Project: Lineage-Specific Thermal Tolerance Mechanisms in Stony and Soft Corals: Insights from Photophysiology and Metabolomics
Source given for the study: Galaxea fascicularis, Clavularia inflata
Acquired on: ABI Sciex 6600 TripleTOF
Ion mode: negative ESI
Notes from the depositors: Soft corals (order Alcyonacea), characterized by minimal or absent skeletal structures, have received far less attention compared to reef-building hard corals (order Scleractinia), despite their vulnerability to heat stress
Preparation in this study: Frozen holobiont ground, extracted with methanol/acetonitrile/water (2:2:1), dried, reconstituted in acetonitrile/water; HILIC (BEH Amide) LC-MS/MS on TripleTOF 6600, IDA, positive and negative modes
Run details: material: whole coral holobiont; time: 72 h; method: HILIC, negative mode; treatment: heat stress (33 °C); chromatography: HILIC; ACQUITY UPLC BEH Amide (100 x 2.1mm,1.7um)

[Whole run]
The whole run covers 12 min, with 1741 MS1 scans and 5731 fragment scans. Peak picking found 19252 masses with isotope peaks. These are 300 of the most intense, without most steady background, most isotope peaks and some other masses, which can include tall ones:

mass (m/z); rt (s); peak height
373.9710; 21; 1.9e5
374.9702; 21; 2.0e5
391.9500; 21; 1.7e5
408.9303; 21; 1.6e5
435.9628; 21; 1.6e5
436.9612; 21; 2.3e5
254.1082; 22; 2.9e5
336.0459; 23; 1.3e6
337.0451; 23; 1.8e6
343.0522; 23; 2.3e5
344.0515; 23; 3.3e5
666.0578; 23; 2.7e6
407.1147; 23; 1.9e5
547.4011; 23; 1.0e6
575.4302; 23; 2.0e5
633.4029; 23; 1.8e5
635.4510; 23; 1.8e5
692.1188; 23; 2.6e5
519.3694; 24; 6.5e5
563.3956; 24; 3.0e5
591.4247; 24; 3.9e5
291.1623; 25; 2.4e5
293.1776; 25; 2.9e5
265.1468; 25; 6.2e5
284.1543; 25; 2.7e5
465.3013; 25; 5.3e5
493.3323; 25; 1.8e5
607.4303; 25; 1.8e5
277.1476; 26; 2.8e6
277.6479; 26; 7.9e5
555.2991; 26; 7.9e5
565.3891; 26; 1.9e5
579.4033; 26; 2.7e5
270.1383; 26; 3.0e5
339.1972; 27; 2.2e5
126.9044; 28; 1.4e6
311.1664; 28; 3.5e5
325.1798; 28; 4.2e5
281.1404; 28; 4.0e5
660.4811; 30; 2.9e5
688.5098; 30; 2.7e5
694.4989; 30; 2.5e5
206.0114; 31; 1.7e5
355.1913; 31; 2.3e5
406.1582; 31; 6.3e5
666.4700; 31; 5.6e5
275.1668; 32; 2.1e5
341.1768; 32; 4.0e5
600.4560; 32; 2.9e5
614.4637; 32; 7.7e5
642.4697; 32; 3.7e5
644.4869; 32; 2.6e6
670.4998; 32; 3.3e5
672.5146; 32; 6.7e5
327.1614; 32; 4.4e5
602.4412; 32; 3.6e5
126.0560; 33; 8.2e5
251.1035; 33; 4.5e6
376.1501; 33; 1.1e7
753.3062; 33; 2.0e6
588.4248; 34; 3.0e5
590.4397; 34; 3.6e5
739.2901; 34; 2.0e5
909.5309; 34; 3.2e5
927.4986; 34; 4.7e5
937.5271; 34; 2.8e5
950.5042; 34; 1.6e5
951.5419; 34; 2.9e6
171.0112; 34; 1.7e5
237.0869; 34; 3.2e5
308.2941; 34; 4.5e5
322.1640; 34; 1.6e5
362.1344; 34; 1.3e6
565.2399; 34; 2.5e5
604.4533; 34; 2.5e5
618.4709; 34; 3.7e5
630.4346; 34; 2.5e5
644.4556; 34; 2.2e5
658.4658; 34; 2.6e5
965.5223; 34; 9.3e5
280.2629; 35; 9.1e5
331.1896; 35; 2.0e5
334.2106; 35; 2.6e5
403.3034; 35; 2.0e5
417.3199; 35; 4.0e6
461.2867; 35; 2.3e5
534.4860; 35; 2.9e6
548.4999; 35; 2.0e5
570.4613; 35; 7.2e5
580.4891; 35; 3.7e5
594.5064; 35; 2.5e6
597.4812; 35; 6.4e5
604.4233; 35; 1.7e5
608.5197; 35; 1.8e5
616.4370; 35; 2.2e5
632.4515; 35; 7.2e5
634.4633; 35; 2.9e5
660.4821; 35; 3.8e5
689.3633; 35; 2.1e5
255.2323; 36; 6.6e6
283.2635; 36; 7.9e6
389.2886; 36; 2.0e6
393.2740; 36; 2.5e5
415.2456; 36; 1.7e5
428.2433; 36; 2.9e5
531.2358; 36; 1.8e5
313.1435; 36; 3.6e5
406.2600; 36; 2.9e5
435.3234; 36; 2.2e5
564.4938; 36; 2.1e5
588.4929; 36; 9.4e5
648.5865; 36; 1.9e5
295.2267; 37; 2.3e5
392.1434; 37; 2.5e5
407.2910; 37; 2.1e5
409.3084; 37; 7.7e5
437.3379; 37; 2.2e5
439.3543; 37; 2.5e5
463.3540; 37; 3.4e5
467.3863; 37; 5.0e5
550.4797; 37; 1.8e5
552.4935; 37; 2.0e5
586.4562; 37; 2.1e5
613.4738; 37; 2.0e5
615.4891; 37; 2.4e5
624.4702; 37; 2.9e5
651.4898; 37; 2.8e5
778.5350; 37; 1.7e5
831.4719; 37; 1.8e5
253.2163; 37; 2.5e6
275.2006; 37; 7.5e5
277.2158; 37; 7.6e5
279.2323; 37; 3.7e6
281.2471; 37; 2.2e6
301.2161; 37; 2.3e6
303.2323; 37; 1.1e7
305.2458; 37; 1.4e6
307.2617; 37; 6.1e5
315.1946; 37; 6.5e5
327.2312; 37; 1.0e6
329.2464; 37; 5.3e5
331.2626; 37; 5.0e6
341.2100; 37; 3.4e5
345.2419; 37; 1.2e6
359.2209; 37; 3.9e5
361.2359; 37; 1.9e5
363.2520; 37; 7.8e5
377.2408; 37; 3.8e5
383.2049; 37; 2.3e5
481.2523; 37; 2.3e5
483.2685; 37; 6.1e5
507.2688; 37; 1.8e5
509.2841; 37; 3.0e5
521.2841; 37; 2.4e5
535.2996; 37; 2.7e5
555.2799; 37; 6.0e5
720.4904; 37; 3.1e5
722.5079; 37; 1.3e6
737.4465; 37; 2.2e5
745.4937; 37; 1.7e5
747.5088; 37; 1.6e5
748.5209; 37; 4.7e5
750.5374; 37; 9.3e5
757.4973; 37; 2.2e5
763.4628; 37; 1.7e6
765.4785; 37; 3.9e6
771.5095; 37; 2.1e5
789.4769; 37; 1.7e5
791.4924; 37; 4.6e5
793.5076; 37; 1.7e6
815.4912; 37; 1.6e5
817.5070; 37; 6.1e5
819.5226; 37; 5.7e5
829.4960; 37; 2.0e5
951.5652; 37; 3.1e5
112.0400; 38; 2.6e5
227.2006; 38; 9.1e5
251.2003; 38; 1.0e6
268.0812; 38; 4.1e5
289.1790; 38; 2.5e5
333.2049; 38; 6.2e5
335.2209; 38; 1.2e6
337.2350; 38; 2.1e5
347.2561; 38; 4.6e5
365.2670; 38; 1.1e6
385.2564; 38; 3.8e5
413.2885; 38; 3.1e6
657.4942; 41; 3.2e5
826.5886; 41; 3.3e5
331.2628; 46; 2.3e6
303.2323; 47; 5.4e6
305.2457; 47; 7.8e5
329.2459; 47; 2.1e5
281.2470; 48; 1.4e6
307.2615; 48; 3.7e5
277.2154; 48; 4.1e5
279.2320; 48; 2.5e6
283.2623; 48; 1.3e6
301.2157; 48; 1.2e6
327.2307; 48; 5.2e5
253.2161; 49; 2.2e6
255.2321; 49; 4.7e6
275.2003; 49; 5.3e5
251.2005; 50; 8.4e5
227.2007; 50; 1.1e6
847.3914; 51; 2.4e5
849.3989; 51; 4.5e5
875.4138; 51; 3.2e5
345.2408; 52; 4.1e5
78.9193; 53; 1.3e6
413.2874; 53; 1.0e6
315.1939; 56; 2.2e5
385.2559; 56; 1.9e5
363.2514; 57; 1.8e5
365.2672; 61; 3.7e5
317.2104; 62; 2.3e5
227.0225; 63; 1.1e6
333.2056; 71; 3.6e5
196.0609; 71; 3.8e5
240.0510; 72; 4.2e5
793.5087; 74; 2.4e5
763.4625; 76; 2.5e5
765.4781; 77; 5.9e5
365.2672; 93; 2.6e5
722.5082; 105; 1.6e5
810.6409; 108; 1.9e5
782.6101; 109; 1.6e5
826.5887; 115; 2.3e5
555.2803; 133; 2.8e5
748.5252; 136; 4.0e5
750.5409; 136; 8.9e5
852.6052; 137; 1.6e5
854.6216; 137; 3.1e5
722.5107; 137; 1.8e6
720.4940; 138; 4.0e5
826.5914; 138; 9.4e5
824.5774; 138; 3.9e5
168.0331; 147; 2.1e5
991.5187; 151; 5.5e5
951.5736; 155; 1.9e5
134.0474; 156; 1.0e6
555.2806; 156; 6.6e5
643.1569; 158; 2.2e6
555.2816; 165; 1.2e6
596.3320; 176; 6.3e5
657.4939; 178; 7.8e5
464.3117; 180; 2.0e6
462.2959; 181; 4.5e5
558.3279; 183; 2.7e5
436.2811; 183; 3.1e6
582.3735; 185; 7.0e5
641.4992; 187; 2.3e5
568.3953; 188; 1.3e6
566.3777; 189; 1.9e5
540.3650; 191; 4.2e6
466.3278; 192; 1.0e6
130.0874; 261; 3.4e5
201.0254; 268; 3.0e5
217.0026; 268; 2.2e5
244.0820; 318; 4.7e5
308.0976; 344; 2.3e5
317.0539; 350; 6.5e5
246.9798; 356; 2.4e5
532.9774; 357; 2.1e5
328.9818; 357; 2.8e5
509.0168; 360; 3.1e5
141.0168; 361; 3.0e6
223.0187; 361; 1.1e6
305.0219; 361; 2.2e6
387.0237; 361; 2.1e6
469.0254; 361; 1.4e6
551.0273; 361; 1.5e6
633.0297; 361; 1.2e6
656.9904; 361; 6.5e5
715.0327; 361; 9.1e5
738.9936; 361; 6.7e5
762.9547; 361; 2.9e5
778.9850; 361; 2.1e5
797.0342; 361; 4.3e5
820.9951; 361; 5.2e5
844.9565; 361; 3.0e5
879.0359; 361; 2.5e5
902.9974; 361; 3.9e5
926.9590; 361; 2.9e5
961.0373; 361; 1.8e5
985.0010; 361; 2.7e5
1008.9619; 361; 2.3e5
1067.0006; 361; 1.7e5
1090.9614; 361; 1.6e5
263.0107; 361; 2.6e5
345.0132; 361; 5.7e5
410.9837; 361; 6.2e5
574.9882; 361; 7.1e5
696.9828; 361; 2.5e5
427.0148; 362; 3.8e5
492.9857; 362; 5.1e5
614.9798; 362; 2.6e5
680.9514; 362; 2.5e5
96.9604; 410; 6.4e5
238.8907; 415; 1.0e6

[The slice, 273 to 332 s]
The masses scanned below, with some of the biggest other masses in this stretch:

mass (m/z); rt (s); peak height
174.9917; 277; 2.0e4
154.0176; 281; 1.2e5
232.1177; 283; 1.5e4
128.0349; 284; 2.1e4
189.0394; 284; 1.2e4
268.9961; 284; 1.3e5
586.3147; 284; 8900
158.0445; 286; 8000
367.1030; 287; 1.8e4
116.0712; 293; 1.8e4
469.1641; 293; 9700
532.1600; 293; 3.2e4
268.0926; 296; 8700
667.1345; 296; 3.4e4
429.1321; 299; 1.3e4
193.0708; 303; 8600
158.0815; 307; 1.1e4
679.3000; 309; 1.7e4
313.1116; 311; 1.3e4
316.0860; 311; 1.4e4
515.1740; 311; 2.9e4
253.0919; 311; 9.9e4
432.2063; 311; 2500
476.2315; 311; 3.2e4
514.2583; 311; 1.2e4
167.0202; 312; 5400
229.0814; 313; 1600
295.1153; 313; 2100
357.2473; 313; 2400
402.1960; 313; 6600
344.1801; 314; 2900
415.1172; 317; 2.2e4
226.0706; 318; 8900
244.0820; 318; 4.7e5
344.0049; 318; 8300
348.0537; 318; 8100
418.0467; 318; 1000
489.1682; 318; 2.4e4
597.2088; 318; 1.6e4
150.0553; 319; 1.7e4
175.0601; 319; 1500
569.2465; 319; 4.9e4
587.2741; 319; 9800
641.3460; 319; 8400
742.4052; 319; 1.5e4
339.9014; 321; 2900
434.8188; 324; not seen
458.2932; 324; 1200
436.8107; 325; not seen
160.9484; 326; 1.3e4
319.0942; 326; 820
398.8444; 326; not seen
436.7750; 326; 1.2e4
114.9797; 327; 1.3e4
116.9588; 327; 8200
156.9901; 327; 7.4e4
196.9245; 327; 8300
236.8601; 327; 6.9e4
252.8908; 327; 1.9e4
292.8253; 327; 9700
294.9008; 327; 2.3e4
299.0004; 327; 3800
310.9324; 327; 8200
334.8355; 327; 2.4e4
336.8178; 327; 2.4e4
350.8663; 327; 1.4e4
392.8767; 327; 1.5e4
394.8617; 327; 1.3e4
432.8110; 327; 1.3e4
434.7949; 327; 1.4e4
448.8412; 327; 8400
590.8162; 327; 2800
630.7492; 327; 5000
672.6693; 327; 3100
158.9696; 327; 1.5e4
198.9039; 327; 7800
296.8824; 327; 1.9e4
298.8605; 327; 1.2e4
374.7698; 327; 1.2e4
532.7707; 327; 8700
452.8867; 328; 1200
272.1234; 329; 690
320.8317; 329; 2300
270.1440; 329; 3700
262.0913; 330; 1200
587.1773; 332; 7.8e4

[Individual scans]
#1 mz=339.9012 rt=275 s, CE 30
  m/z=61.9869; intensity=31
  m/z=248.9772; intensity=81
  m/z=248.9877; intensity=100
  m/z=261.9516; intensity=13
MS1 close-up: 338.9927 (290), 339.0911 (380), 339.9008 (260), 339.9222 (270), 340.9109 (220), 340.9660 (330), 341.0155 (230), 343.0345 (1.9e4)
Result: Likely inorganic or metal-containing ion. A better scan would help confirm this. (p = 0.76) The spectrum may be mixed.

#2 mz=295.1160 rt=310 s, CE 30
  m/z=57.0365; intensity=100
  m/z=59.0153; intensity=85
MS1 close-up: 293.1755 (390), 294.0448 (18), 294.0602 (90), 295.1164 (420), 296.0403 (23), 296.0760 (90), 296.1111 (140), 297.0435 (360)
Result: Ion formula C15H19O6-; adduct and structure open. A better scan would help confirm this. Much of the strong signal is not assigned to this ion.

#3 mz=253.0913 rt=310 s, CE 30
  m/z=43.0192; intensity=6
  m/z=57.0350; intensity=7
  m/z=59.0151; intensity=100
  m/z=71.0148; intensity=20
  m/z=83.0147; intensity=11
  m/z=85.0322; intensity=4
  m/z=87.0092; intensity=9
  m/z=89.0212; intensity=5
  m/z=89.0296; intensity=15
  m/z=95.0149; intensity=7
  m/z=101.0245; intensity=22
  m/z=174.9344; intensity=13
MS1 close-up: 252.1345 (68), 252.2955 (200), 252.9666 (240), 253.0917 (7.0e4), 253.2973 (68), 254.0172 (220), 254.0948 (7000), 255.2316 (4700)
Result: Ion formula C9H17O8-; adduct and structure open. (p = 0.98).
Peak formulas, by exact mass:
  m/z 101.0245 C4H5O3-
  m/z 95.0149 C5H3O2-
  m/z 87.0092 C3H3O3-
  m/z 83.0147 C4H3O2-
  m/z 71.0148 C3H3O2-
  m/z 59.0151 C2H3O2-
  m/z 57.0350 C3H5O-
  m/z 43.0192 C2H3O-
Possible structures (probability):
  2-(alpha-galactosyl)glycerol, OCC(CO)OC1OC(CO)C(O)C(O)C1O as [M-H]- 25%
  OCC(O)COC1OC(CO)C(O)C(O)C1O as [M-H]- 16%
  Eleutheroside C, CCOC1OC(CO)C(O)C(O)C1O as [M+HCOO]- 3%
  something else 56%

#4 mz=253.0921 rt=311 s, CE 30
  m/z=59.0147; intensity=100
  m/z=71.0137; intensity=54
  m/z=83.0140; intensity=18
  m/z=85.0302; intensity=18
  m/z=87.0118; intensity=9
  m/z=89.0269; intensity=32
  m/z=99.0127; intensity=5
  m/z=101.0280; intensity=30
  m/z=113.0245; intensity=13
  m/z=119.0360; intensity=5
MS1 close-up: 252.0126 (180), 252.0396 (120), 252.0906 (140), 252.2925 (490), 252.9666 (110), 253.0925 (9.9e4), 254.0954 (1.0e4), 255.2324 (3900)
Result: Tentatively OCC(O)COC1OC(CO)C(O)C(O)C1O or a related isomer (C9H18O8, [M-H]-). (p = 0.59). Class: Glycerolipids.
Peak formulas, by exact mass:
  m/z 119.0360 C4H7O4-
  m/z 113.0245 C5H5O3-
  m/z 85.0302 C4H5O2-
  m/z 83.0140 C4H3O2-
  m/z 71.0137 C3H3O2-
  m/z 59.0147 C2H3O2-

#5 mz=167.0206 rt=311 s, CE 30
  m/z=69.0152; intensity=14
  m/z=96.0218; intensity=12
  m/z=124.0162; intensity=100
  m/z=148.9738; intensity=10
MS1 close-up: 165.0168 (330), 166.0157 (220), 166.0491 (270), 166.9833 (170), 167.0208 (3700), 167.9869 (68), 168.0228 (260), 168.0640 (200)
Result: [M-H]- of C5H4N4O3; best candidate, uncertain: Uric acid, O=c1[nH]c(=O)c2[nH]c(O)nc2[nH]1. (p = 0.64).
Peak formulas, by exact mass:
  m/z 124.0162 C4H2N3O2- (loss of HNCO)
Possible structures for C5H4N4O3 [M-H]- (probability):
  Uric acid, O=c1[nH]c(=O)c2[nH]c(O)nc2[nH]1 64%
  7-oxido-3,7-dihydropurin-7-ium-2,6-dione, O=c1[nH]c2c(c(=O)[nH]1)[NH+]([O-])C=N2 10%
  2,4-dihydro-1H-pyrazolo[4,3-d]pyrimidine-3,5,7-trione, O=c1[nH]c(=O)c2[nH][nH]c(=O)c2[nH]1 6%
  9-hydroxy-3H-purine-2,6-dione, O=c1[nH]c(=O)c2ncn(O)c2[nH]1 4%
  something else 16%

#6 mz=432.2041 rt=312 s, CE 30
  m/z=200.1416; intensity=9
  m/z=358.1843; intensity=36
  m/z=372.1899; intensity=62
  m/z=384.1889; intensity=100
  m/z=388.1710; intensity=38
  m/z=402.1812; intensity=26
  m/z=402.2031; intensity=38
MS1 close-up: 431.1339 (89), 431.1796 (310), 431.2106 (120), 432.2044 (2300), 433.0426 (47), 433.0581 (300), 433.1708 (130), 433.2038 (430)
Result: Tentative formulas, best first: C22H31N3O4P- 0.08. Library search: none.

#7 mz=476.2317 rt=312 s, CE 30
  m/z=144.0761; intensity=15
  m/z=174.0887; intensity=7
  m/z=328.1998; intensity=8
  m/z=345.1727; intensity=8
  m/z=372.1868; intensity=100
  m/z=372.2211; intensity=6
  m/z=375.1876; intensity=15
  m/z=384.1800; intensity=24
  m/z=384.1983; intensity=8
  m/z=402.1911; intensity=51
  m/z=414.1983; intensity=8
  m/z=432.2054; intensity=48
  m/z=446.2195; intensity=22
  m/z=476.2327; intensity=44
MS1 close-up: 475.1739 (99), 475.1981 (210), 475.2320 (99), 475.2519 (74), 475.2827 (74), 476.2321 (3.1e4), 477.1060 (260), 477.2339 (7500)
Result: Neutral losses: CH2O to 446.2195. Small ions: 144.0761 C5H10N3O2-. No formula scored well. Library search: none.

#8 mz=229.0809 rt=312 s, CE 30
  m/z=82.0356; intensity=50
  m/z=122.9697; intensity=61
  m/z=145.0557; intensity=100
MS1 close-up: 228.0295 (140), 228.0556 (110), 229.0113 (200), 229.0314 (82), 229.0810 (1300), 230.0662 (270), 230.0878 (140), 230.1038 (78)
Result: Ion formula C9H13N2O5-; adduct and structure open. A better scan would help confirm this. Much of the strong signal is not assigned to this ion.

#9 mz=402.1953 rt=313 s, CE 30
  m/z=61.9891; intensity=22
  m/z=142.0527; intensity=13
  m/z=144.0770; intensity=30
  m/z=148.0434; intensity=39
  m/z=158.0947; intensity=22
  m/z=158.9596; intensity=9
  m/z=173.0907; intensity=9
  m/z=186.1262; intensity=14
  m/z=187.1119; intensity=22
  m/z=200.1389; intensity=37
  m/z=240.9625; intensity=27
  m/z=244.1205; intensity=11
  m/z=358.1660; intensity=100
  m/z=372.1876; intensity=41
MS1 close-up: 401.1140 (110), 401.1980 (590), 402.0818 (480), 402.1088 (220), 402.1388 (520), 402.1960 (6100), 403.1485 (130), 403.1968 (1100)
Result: Neutral losses: CH2O to 372.1876. No formula scored well. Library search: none.

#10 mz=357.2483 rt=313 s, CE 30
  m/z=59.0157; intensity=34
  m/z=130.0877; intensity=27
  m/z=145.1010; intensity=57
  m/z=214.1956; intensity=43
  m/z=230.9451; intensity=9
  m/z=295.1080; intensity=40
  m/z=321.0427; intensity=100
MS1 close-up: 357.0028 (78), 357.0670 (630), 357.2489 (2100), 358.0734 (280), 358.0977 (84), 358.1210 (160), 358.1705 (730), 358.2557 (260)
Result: Best ion formula, uncertain: C17H33N4O4-. A better scan would help confirm this. Much of the strong signal is not assigned to this ion.

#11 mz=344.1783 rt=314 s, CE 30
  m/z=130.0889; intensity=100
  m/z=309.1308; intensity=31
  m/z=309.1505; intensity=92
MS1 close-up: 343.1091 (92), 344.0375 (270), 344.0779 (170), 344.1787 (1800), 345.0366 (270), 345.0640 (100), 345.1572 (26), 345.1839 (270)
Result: Ion formula C15H26N3O6-; adduct and structure open. A better scan would help confirm this. Much of the strong signal is not assigned to this ion.

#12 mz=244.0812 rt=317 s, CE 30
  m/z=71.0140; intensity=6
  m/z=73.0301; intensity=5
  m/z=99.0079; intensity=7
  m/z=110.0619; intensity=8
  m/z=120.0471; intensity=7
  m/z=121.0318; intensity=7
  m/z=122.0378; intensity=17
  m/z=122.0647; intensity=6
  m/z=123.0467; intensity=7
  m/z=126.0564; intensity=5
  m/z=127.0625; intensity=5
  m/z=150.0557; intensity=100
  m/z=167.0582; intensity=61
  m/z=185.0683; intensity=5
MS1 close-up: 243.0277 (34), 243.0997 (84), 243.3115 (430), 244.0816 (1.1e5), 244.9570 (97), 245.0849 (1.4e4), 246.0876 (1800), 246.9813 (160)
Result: Ion formula C10H14NO6-; adduct and structure open. (p = 0.97).
Peak formulas, by exact mass:
  m/z 150.0557 C8H8NO2- (loss of C2H6O4)
  m/z 126.0564 C6H8NO2-
  m/z 110.0619 C6H8NO-
  m/z 99.0079 C4H3O3-
  m/z 73.0301 C3H5O2-
  m/z 71.0140 C3H3O2-

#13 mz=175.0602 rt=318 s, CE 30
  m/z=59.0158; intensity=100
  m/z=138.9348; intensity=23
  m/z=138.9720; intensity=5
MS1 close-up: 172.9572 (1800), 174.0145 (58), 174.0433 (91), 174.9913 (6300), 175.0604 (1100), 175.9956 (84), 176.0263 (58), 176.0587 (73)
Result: Ion C7H11O5-, likely [M-H]- of C7H12O5; structure open. Much of the strong signal is not assigned to this ion. The spectrum may be mixed.

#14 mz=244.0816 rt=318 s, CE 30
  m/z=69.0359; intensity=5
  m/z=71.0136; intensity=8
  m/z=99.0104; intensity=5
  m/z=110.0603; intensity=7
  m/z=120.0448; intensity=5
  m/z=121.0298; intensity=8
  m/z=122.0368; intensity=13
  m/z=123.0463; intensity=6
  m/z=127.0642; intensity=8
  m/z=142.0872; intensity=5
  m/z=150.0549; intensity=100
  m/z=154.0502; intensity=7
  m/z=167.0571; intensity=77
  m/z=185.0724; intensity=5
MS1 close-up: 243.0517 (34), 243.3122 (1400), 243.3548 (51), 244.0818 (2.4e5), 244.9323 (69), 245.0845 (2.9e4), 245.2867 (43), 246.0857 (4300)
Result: Ion formula C10H14NO6-; adduct and structure open. (p = 0.97).
Peak formulas, by exact mass:
  m/z 167.0571 C5H11O6- (loss of C5H3N)
  m/z 154.0502 C7H8NO3- (loss of C3H6O3)
  m/z 150.0549 C8H8NO2- (loss of C2H6O4)
  m/z 142.0872 C7H12NO2-
  m/z 123.0463 C7H7O2-
  m/z 121.0298 C7H5O2-
  m/z 120.0448 C7H6NO-
  m/z 110.0603 C6H8NO-
  m/z 71.0136 C3H3O2-
  m/z 69.0359 C4H5O-

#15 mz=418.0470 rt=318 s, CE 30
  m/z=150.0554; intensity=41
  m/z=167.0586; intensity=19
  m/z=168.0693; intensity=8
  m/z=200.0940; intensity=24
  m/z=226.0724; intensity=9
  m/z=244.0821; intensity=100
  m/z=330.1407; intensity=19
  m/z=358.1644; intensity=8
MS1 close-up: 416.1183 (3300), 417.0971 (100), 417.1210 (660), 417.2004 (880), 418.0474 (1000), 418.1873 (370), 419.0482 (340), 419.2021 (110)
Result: No formula scored well. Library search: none.

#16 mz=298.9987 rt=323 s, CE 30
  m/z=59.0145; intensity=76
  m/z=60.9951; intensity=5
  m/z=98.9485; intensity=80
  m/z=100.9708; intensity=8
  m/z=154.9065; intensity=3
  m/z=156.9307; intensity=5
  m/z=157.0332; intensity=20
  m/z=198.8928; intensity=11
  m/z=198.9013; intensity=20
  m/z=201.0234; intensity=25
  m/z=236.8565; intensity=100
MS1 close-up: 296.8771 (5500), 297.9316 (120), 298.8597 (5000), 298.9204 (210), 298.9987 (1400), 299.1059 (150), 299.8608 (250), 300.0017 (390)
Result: Small ions: 59.0145 C2H3O2-. No formula scored well. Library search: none. The spectrum may be mixed.

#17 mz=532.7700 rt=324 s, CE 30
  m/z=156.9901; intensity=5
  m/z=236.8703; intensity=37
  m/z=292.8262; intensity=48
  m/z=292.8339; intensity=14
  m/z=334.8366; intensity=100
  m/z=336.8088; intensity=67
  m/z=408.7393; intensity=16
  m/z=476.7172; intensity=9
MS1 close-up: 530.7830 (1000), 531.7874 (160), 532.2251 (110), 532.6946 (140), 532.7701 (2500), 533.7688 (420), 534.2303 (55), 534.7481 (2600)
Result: Likely inorganic or metal-containing ion. (p = 0.80)

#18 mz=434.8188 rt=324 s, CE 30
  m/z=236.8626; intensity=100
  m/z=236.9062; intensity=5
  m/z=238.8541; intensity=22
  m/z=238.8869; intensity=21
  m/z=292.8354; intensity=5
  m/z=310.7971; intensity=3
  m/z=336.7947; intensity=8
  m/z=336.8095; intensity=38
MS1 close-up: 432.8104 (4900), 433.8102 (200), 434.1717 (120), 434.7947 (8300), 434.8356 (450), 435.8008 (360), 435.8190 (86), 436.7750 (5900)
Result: Likely inorganic or metal-containing ion. (p = 0.80)

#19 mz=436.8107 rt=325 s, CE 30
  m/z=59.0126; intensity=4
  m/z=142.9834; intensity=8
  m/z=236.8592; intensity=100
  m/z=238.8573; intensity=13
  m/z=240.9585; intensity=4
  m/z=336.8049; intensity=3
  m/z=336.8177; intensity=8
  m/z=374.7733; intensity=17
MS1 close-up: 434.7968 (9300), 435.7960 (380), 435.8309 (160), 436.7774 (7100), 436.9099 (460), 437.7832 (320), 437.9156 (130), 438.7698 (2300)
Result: Likely inorganic or metal-containing ion. (p = 0.80)

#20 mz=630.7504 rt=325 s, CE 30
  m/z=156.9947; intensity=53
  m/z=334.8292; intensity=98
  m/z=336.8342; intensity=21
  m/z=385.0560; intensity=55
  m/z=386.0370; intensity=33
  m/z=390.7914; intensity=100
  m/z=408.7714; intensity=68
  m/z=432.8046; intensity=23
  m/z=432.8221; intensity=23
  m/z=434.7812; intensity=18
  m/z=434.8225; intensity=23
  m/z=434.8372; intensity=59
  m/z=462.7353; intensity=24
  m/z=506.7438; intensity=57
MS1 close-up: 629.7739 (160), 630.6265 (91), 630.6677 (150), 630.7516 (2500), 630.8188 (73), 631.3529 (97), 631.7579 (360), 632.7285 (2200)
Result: Likely inorganic or metal-containing ion. A better scan would help confirm this. (p = 0.78)

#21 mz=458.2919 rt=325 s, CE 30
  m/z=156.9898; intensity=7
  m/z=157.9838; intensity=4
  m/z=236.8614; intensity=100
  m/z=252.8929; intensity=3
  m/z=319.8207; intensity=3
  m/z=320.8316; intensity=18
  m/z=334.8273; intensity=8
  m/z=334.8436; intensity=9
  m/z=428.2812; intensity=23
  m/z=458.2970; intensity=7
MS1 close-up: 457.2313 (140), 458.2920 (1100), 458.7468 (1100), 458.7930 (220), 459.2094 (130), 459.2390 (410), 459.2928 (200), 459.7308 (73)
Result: Best ion formula, uncertain: C21H40N5O6-. A better scan would help confirm this. Much of the strong signal is not assigned to this ion.

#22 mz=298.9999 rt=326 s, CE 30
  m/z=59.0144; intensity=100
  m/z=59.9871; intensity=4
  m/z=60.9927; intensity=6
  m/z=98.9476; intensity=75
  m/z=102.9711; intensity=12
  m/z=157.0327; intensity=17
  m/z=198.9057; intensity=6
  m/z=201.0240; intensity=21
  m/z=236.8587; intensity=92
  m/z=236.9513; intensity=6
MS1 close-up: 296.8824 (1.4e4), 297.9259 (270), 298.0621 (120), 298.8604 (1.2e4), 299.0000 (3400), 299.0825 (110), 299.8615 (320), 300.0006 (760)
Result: Small ions: 59.0144 C2H3O2-. No formula scored well. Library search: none. The spectrum may be mixed.

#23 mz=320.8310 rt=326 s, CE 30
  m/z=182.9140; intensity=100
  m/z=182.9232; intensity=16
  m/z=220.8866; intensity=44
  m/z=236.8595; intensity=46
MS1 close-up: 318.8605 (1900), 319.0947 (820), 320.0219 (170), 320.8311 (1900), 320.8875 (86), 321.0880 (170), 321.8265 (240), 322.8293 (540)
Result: Likely inorganic or metal-containing ion. A better scan would help confirm this. (p = 0.78)

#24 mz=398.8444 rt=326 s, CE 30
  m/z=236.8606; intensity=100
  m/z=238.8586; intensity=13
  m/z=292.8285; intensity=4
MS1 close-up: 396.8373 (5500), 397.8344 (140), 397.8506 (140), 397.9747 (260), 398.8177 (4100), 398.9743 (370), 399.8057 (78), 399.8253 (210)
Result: Likely inorganic or metal-containing ion. (p = 0.80)

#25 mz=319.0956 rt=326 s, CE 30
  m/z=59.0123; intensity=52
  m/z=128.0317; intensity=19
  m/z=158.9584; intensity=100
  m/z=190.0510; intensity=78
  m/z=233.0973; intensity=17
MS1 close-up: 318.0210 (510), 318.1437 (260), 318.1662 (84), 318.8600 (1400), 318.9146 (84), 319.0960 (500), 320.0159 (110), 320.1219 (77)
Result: Small ions: 59.0123 C2H3O2-. No formula scored well. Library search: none. The spectrum may be mixed.

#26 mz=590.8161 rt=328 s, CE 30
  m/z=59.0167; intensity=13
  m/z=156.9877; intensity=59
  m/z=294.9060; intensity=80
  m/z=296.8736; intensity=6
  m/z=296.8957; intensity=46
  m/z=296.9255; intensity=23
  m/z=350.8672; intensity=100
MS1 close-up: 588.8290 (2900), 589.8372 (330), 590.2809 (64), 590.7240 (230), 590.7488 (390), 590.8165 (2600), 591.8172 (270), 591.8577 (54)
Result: Likely inorganic or metal-containing ion. (p = 0.80)

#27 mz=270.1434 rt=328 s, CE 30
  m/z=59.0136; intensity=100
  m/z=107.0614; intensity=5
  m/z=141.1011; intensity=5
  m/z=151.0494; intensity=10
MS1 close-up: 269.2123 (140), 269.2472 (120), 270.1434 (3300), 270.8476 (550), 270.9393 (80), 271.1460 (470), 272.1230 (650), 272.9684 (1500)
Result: Small ions: 59.0136 C2H3O2-. Tentative formulas, best first: C12H20N3O4- 0.16. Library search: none.

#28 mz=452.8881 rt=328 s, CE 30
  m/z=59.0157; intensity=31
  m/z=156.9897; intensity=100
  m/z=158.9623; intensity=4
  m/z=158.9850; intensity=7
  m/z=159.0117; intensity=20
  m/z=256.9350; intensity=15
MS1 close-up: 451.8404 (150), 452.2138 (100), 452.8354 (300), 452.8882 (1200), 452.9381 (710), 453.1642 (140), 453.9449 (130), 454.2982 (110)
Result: Probably not a sample metabolite as such: salt cluster ion, C8H12O8Cl2Na3K2-. (p = 0.90) The spectrum may be mixed.

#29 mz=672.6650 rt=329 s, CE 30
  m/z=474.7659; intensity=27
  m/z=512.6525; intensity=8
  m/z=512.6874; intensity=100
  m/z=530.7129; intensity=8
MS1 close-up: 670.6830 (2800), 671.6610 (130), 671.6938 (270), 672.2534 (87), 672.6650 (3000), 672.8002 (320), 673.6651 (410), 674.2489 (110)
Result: Likely inorganic or metal-containing ion. A better scan would help confirm this. (p = 0.78)

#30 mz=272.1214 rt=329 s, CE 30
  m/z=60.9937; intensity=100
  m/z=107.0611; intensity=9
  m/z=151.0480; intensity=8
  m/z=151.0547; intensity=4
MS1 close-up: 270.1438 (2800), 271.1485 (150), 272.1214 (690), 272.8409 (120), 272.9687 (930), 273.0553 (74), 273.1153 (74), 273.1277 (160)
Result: Tentative formulas, best first: C11H18N3O5- 0.09. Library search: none.

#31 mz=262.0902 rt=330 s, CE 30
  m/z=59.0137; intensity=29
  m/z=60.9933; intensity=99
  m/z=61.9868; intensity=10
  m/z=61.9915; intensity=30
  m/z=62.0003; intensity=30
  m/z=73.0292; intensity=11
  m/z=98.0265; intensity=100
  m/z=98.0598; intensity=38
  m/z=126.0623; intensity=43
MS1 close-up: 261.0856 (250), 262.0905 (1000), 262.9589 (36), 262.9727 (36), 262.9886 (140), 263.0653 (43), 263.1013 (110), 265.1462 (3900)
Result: Neutral losses: C8H13NO5 to 59.0137. Small ions: 73.0292 C3H5O2-, 59.0137 C2H3O2-. No formula scored well. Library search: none.

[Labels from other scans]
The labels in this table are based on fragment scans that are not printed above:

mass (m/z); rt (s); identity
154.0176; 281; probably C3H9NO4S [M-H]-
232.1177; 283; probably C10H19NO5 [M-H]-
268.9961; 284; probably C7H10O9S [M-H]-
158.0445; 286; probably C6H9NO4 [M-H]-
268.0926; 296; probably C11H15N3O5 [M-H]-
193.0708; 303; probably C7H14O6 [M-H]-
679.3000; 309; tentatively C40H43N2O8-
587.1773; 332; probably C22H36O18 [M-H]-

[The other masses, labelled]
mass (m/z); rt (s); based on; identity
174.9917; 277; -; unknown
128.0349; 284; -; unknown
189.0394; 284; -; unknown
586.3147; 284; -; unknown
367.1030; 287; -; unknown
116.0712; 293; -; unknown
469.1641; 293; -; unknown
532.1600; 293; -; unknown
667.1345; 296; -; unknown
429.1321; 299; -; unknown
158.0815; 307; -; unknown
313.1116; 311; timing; probably [M+CH3COO]- of the molecule that gives 253.0919 (tentatively OCC(O)COC1OC(CO)C(O)C(O)C1O or an isomer)
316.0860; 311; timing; probably [M+NO3]- of the molecule that gives 253.0919 (tentatively OCC(O)COC1OC(CO)C(O)C(O)C1O or an isomer)
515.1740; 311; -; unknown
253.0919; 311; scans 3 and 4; tentatively OCC(O)COC1OC(CO)C(O)C(O)C1O or an isomer, C9H18O8 [M-H]-
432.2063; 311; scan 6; unknown
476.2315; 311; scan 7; unknown
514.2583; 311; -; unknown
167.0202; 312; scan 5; tentatively Uric acid, C5H4N4O3 [M-H]-
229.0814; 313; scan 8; probably C9H13N2O5- (the spectrum may be mixed)
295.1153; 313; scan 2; probably C15H19O6- (the spectrum may be mixed)
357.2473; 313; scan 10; tentatively C17H33N4O4- (the spectrum may be mixed)
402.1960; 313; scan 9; unknown
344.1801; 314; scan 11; probably C15H26N3O6- (the spectrum may be mixed)
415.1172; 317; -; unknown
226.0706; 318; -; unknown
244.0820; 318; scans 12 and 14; C10H14NO6-
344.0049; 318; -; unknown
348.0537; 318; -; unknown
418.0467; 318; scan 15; unknown
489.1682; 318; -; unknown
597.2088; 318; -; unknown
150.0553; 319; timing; probably an in-source fragment of the molecule that gives 244.0820 (C10H14NO6-)
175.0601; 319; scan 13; probably C7H12O5 [M-H]- (the spectrum may be mixed)
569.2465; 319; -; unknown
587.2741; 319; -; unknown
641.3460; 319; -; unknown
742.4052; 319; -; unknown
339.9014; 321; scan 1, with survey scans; probably an isotope peak of 337.9031
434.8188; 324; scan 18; probably an inorganic or metal-containing ion (not in the survey scan, so doubtful)
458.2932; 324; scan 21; tentatively C21H40N5O6- (the spectrum may be mixed)
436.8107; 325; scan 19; probably an inorganic or metal-containing ion (not in the survey scan, so doubtful)
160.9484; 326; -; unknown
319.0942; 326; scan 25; unknown
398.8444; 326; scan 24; probably an inorganic or metal-containing ion (not in the survey scan, so doubtful)
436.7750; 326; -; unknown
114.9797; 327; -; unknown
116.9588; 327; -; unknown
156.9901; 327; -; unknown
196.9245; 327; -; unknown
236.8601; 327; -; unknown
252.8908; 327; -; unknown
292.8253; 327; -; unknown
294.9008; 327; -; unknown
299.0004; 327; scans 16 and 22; unknown
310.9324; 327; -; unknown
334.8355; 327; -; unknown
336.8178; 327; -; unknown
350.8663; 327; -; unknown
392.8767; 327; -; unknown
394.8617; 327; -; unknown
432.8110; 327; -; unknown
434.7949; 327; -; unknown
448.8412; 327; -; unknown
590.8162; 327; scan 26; probably an inorganic or metal-containing ion
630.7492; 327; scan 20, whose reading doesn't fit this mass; unknown
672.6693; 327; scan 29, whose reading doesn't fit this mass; unknown
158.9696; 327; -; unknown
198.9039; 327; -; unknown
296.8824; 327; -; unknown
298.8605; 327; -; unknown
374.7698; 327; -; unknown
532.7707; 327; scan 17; probably an inorganic or metal-containing ion
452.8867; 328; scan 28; probably a salt cluster ion
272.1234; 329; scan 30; unknown
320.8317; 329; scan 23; probably an inorganic or metal-containing ion
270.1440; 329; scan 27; unknown
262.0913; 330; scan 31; unknown

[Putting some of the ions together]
- At 311 s, 3 masses probably come from one molecule, tentatively OCC(O)COC1OC(CO)C(O)C(O)C1O or an isomer (C9H18O8): 253.0919 [M-H]-, 313.1116 [M+CH3COO]- and 316.0860 [M+NO3]-.